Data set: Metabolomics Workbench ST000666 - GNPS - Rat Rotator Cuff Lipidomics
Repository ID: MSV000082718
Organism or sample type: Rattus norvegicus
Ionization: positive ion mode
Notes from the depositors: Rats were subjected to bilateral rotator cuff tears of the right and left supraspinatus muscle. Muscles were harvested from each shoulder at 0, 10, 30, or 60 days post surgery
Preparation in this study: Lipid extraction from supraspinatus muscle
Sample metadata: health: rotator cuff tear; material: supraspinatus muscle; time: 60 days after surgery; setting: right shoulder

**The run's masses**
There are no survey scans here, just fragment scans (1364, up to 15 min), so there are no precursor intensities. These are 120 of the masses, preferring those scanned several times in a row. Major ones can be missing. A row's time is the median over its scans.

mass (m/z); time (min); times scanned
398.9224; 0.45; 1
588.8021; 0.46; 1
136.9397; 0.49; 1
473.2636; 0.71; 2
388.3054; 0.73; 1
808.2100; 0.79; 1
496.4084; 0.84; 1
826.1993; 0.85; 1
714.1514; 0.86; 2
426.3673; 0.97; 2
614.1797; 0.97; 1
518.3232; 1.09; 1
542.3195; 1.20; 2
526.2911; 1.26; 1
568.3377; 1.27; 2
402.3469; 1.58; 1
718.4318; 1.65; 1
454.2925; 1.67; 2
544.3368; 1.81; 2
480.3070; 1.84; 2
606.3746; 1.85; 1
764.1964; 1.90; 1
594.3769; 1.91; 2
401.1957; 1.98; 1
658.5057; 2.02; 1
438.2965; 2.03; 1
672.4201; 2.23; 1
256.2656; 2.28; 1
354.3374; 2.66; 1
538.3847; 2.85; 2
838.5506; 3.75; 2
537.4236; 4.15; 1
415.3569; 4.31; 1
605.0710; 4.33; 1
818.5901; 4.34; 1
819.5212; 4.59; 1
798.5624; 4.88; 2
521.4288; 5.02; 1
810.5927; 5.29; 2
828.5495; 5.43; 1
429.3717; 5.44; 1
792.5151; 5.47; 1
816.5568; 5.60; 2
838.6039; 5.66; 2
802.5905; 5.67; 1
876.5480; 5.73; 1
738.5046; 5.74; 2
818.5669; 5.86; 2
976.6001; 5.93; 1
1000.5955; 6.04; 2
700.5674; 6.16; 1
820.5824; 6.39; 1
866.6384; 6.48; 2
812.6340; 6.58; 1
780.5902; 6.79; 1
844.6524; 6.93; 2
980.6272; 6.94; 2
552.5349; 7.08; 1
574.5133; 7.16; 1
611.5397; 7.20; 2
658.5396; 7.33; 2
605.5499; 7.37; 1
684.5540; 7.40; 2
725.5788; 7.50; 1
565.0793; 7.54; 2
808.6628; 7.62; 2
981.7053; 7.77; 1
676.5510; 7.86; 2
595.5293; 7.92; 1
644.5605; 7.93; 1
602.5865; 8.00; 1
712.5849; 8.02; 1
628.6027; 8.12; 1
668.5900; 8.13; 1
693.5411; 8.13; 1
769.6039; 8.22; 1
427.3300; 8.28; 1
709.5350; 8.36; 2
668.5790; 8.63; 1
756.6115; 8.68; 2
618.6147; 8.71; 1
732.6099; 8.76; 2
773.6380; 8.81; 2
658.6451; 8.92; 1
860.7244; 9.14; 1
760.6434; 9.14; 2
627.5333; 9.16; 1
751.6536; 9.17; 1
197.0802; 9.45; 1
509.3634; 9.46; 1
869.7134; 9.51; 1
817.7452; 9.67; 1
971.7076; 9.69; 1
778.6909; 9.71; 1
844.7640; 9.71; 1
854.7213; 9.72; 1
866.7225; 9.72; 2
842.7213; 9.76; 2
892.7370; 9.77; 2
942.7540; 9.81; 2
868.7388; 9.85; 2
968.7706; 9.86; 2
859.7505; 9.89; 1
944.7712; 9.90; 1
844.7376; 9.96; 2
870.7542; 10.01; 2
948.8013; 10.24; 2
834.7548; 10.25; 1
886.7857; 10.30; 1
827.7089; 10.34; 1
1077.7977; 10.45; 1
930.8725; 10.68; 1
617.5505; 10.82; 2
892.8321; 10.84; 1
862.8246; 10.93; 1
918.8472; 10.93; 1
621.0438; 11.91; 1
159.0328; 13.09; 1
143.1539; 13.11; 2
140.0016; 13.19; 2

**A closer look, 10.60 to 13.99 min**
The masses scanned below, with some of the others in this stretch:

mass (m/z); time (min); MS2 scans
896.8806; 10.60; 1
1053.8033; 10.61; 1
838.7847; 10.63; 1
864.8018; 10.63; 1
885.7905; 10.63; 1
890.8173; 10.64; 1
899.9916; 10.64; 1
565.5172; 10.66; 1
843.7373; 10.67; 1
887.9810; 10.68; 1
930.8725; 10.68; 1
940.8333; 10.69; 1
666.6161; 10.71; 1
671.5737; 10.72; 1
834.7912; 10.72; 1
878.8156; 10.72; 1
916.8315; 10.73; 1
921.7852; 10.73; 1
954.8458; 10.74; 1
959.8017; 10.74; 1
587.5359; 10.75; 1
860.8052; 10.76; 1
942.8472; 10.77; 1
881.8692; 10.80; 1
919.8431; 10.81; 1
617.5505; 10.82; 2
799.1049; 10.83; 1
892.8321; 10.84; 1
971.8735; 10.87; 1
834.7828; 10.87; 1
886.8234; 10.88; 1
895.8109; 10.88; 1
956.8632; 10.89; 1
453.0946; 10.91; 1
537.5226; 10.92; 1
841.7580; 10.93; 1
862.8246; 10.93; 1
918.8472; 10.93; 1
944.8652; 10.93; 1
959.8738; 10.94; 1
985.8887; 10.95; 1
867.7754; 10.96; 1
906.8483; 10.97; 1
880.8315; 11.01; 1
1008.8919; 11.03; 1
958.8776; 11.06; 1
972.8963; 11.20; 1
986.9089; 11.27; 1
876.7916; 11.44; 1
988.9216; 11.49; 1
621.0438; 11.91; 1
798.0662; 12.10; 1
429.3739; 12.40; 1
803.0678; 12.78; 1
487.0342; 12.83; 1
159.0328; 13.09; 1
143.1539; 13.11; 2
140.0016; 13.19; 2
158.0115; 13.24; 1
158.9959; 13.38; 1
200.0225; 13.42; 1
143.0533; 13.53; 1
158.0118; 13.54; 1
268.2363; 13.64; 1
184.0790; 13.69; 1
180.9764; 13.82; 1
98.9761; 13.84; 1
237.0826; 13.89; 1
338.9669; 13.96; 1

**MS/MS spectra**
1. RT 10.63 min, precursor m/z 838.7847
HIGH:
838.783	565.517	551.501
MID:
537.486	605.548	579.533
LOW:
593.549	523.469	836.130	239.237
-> Level 3: TG 49:0 | C52H100O6 | [M+NH4]+. Sum composition; the individual chains are not resolved.
Assigned peaks:
- m/z 838.783 C52H104NO6+ precursor
- m/z 579.533 C37H71O4+
- m/z 565.517 C36H69O4+
- m/z 551.501 C35H67O4+
- m/z 537.486 C34H65O4+

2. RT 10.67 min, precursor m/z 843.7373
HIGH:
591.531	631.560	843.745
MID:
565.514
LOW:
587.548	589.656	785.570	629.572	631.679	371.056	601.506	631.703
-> Elutes with scan 1, and together they fit one molecule, C52H100O6, as [M+NH4]+ there and [M+Na]+ here. The ion is then C52H100NaO6+.
Assigned peaks:
- m/z 843.745 C52H100NaO6+ precursor
- m/z 631.560 C39H76NaO4+
- m/z 565.514 C34H70NaO4+

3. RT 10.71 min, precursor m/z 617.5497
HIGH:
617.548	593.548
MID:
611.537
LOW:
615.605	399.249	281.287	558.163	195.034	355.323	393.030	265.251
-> Best ion formula, uncertain: C40H73O4+.

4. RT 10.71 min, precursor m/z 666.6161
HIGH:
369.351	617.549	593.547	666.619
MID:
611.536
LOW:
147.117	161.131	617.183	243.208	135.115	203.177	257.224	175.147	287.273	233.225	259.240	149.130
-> Ion formula C45H80NO2+; adduct and structure open.

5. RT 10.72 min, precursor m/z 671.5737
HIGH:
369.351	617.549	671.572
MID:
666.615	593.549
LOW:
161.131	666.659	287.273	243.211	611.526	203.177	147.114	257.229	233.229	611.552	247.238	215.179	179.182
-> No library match. Candidate ion formulas, none certain: C42H75N2O4+ 0.10.

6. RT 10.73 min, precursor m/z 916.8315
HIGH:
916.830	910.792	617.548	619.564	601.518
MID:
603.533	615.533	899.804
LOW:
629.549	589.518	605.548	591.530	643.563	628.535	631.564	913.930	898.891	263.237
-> [M+NH4]+ of TG 55:3, C58H106O6 (rule-based lipid annotation).
Assigned peaks:
- m/z 916.830 C58H110NO6+ precursor
- m/z 899.804 C58H107O6+ loss of NH3
- m/z 629.549 C41H73O4+
- m/z 619.564 C40H75O4+
- m/z 617.548 C40H73O4+
- m/z 615.533 C40H71O4+
- m/z 605.548 C39H73O4+
- m/z 603.533 C39H71O4+
- m/z 601.518 C39H69O4+
- m/z 589.518 C38H69O4+

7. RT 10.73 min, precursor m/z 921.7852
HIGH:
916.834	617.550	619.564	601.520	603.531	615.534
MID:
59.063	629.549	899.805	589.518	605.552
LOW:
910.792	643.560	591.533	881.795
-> Elutes with scan 6, and the two masses fit one molecule, C58H106O6, as [M+NH4]+ there and [M+Na]+ here. So this ion is probably C58H106NaO6+.
Assigned peaks:
- m/z 605.552 C39H73O4+

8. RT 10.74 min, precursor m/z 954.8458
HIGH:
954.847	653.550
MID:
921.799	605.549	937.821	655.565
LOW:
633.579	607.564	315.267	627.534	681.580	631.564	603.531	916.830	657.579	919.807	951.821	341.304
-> [M+NH4]+ of TG 58:5, C61H108O6 (rule-based lipid annotation). Only the total of carbons and double bonds is known.
Assigned peaks:
- m/z 954.847 C61H112NO6+ precursor
- m/z 937.821 C61H109O6+ loss of NH3
- m/z 919.807 C61H107O5+ loss of H2O + NH3
- m/z 916.830 C58H110NO6+ loss of C3H2
- m/z 681.580 C45H77O4+
- m/z 657.579 C43H77O4+
- m/z 655.565 C43H75O4+
- m/z 653.550 C43H73O4+
- m/z 633.579 C41H77O4+
- m/z 631.564 C41H75O4+
- m/z 627.534 C41H71O4+
- m/z 607.564 C39H75O4+
- m/z 605.549 C39H73O4+
- m/z 603.531 C39H71O4+
- m/z 341.304 C21H41O3+
- m/z 315.267 C22H35O+

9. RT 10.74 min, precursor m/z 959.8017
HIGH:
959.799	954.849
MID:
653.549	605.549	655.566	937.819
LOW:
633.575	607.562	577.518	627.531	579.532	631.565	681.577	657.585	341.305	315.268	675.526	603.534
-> Comes out with scan 8, and together they fit one molecule, C61H108O6, as [M+NH4]+ there and [M+Na]+ here. That would make the ion C61H108NaO6+.
Assigned peaks:
- m/z 959.799 C61H108NaO6+ precursor
- m/z 633.575 C39H78NaO4+

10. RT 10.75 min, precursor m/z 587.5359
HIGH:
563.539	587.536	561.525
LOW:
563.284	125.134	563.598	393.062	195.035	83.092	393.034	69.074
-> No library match. Candidate ion formulas, none certain: C39H71O3+ 0.24.

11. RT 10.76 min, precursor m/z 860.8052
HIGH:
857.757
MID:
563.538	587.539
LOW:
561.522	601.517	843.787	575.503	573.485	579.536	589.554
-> Ion formula C55H106NO5+; adduct and structure open. Much of the strong signal is not assigned to this ion.

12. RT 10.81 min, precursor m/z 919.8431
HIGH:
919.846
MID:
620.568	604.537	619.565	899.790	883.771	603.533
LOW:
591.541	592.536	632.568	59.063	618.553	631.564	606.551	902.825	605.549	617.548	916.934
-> Best ion formula, uncertain: C57H111N2O6+. This ion alone may not settle the call.

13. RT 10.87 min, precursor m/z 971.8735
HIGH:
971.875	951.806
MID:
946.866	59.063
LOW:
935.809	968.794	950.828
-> Best ion formula, uncertain: C61H115N2O6+. This ion alone may not settle the call.

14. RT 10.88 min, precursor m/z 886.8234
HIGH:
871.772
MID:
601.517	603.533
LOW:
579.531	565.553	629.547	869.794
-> Best ion formula, uncertain: C57H108NO5+. A better scan would help confirm this. Much of the strong signal is not assigned to this ion.

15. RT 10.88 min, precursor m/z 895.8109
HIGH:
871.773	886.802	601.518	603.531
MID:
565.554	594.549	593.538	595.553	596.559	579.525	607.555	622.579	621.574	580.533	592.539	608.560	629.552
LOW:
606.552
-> Best ion formula, uncertain: C59H107O5+.

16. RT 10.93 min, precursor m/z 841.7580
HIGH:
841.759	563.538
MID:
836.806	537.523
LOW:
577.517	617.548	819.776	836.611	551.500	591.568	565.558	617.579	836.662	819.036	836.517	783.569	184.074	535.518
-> Best ion formula, uncertain: C53H102NaO5+.
Assigned peaks:
- m/z 841.759 C53H102NaO5+ precursor
- m/z 537.523 C35H69O3+

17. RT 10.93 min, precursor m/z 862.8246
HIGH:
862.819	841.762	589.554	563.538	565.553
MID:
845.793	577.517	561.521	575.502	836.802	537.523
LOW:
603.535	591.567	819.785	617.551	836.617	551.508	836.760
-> Ion formula C55H108NO5+; adduct and structure open. (p = 1.00). Likely class: Glycerolipids.
Assigned peaks:
- m/z 862.819 C55H108NO5+ precursor
- m/z 845.793 C55H105O5+ loss of NH3
- m/z 836.802 C53H106NO5+ loss of C2H2
- m/z 591.567 C39H75O3+
- m/z 589.554 C39H73O3+
- m/z 577.517 C37H69O4+
- m/z 565.553 C37H73O3+
- m/z 563.538 C37H71O3+
- m/z 561.521 C37H69O3+
- m/z 537.523 C35H69O3+

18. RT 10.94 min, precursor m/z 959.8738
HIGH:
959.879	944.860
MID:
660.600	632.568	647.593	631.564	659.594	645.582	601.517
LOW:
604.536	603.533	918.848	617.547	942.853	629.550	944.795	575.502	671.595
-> Ion formula C60H115N2O6+; adduct and structure open. This ion alone may not settle the call. (p = 0.98).
Assigned peaks:
- m/z 959.879 C60H115N2O6+ precursor
- m/z 942.853 C60H112NO6+ loss of NH3
- m/z 918.848 C58H112NO6+ loss of C2H3N
- m/z 645.582 C42H77O4+
- m/z 629.550 C41H73O4+

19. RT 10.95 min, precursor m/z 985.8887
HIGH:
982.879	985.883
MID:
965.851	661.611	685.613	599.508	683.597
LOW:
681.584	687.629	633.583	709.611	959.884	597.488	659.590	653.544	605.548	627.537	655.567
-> Ion formula C62H117N2O6+; adduct and structure open. This ion alone may not settle the call. Much of the strong signal is not assigned to this ion.

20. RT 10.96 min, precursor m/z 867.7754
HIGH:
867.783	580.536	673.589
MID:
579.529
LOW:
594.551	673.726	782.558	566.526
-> Ion formula C55H104NaO5+; adduct and structure open. This ion alone may not settle the call.

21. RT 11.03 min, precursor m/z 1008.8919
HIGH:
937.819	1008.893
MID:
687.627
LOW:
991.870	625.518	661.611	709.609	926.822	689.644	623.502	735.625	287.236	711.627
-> Likely formula C65H114O6 ([M+NH4]+, ion C65H118NO6+). (p = 0.80). Likely class: Glycerolipids.
Assigned peaks:
- m/z 1008.893 C65H118NO6+ precursor
- m/z 991.870 C65H115O6+ loss of NH3
- m/z 937.819 C61H109O6+ loss of C4H9N
- m/z 687.627 C45H83O4+

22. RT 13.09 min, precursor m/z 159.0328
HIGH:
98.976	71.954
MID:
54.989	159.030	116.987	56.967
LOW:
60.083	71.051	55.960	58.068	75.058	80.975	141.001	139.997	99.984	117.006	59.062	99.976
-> Likely inorganic or metal-containing ion. (p = 0.80)

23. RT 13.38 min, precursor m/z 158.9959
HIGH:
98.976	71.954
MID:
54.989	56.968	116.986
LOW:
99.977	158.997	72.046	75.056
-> Likely inorganic or metal-containing ion. (p = 0.80)

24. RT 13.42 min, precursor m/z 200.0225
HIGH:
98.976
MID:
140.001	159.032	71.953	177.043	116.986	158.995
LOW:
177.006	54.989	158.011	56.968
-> Probably not a sample metabolite as such: calcium adduct ion, CaC6H10NO4+. (p = 0.80)

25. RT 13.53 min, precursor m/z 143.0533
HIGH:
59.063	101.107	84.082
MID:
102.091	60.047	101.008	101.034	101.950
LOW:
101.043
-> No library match. No confident formula.

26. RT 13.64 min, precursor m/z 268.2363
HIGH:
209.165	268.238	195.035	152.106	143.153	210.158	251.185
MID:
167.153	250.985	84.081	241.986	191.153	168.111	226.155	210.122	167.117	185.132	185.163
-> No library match. No confident formula. Low-mass fragments fit 143.153 C8H19N2+, 84.081 C5H10N+.

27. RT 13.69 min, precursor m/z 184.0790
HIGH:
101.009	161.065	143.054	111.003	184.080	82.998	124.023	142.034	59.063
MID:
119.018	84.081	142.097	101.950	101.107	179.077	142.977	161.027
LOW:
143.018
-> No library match. No confident formula. Low-mass fragments fit 84.081 C5H10N+.

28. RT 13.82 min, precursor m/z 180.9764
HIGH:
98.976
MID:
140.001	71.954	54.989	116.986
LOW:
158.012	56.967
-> Likely inorganic or metal-containing ion. (p = 0.80)

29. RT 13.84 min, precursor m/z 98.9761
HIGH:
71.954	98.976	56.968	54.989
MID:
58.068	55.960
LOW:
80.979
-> Likely inorganic or metal-containing ion. (p = 0.80)

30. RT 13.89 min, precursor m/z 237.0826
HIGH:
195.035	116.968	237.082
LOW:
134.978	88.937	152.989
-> Likely inorganic or metal-containing ion. (p = 0.93)

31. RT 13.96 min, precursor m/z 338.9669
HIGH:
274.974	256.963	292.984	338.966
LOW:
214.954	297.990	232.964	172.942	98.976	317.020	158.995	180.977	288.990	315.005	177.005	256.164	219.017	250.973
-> Likely inorganic or metal-containing ion. (p = 0.80)

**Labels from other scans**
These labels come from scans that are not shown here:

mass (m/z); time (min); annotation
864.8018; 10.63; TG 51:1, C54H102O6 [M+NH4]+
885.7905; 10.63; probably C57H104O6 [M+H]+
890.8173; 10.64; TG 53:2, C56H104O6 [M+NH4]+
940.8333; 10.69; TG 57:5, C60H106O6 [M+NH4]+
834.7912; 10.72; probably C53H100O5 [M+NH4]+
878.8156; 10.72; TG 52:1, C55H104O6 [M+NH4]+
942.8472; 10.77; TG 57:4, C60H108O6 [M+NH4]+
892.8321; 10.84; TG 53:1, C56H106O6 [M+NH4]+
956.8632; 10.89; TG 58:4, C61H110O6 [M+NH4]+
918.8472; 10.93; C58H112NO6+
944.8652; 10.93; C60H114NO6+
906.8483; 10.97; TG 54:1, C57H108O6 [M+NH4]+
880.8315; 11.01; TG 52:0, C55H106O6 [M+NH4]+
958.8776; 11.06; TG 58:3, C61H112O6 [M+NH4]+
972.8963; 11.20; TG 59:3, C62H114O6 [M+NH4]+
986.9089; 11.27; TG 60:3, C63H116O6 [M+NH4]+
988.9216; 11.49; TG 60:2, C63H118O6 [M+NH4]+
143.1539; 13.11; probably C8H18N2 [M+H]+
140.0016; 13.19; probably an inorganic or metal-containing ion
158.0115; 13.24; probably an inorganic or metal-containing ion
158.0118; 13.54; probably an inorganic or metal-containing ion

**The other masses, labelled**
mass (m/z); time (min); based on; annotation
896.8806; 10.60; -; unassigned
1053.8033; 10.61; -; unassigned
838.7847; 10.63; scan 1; TG 49:0, C52H100O6 [M+NH4]+
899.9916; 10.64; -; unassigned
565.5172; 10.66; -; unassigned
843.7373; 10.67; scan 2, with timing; probably [M+Na]+ of the molecule that gives 838.7847 (TG 49:0)
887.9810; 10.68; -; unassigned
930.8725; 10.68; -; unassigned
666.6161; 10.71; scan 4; probably C45H80NO2+
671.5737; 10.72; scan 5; unassigned
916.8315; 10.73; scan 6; TG 55:3, C58H106O6 [M+NH4]+
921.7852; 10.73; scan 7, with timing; probably [M+Na]+ of the molecule that gives 916.8315 (TG 55:3)
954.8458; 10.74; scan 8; TG 58:5, C61H108O6 [M+NH4]+
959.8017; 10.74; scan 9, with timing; probably [M+Na]+ of the molecule that gives 954.8458 (TG 58:5)
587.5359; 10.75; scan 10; unassigned
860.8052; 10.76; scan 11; probably C55H106NO5+ (the spectrum may be mixed)
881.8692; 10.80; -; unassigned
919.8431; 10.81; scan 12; tentatively C57H111N2O6+
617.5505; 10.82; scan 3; tentatively C40H73O4+
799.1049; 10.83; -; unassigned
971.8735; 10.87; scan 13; tentatively C61H115N2O6+
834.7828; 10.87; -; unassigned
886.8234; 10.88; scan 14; tentatively C57H108NO5+ (the spectrum may be mixed)
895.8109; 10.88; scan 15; tentatively C59H107O5+
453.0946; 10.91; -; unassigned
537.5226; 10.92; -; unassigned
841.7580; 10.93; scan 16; tentatively C53H102NaO5+
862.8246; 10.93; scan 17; C55H108NO5+
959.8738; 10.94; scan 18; probably C60H115N2O6+
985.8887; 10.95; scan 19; probably C62H117N2O6+ (the spectrum may be mixed)
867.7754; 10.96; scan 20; probably C55H104NaO5+
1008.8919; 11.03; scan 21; probably C65H114O6 [M+NH4]+
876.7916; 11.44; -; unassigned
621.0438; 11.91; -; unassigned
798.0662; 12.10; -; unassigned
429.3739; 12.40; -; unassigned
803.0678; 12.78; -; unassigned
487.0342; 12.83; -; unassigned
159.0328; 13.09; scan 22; probably an inorganic or metal-containing ion
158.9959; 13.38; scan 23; probably an inorganic or metal-containing ion
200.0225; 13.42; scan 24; probably a calcium adduct ion
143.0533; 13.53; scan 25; unassigned
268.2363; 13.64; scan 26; unassigned
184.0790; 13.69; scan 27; unassigned
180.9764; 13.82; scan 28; probably an inorganic or metal-containing ion
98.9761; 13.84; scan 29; probably an inorganic or metal-containing ion
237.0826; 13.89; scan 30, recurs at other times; probably an inorganic or metal-containing ion (perhaps background, or a peak's tail)
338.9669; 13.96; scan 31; probably an inorganic or metal-containing ion

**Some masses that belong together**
- At 10.63 min, 2 masses probably come from one molecule, TG 49:0 (C52H100O6): 838.7847 [M+NH4]+ and 843.7373 [M+Na]+.
- At 10.73 min, 2 masses probably come from one molecule, TG 55:3 (C58H106O6): 916.8315 [M+NH4]+ and 921.7852 [M+Na]+.
- At 10.74 min, 2 masses probably come from one molecule, TG 58:5 (C61H108O6): 954.8458 [M+NH4]+ and 959.8017 [M+Na]+.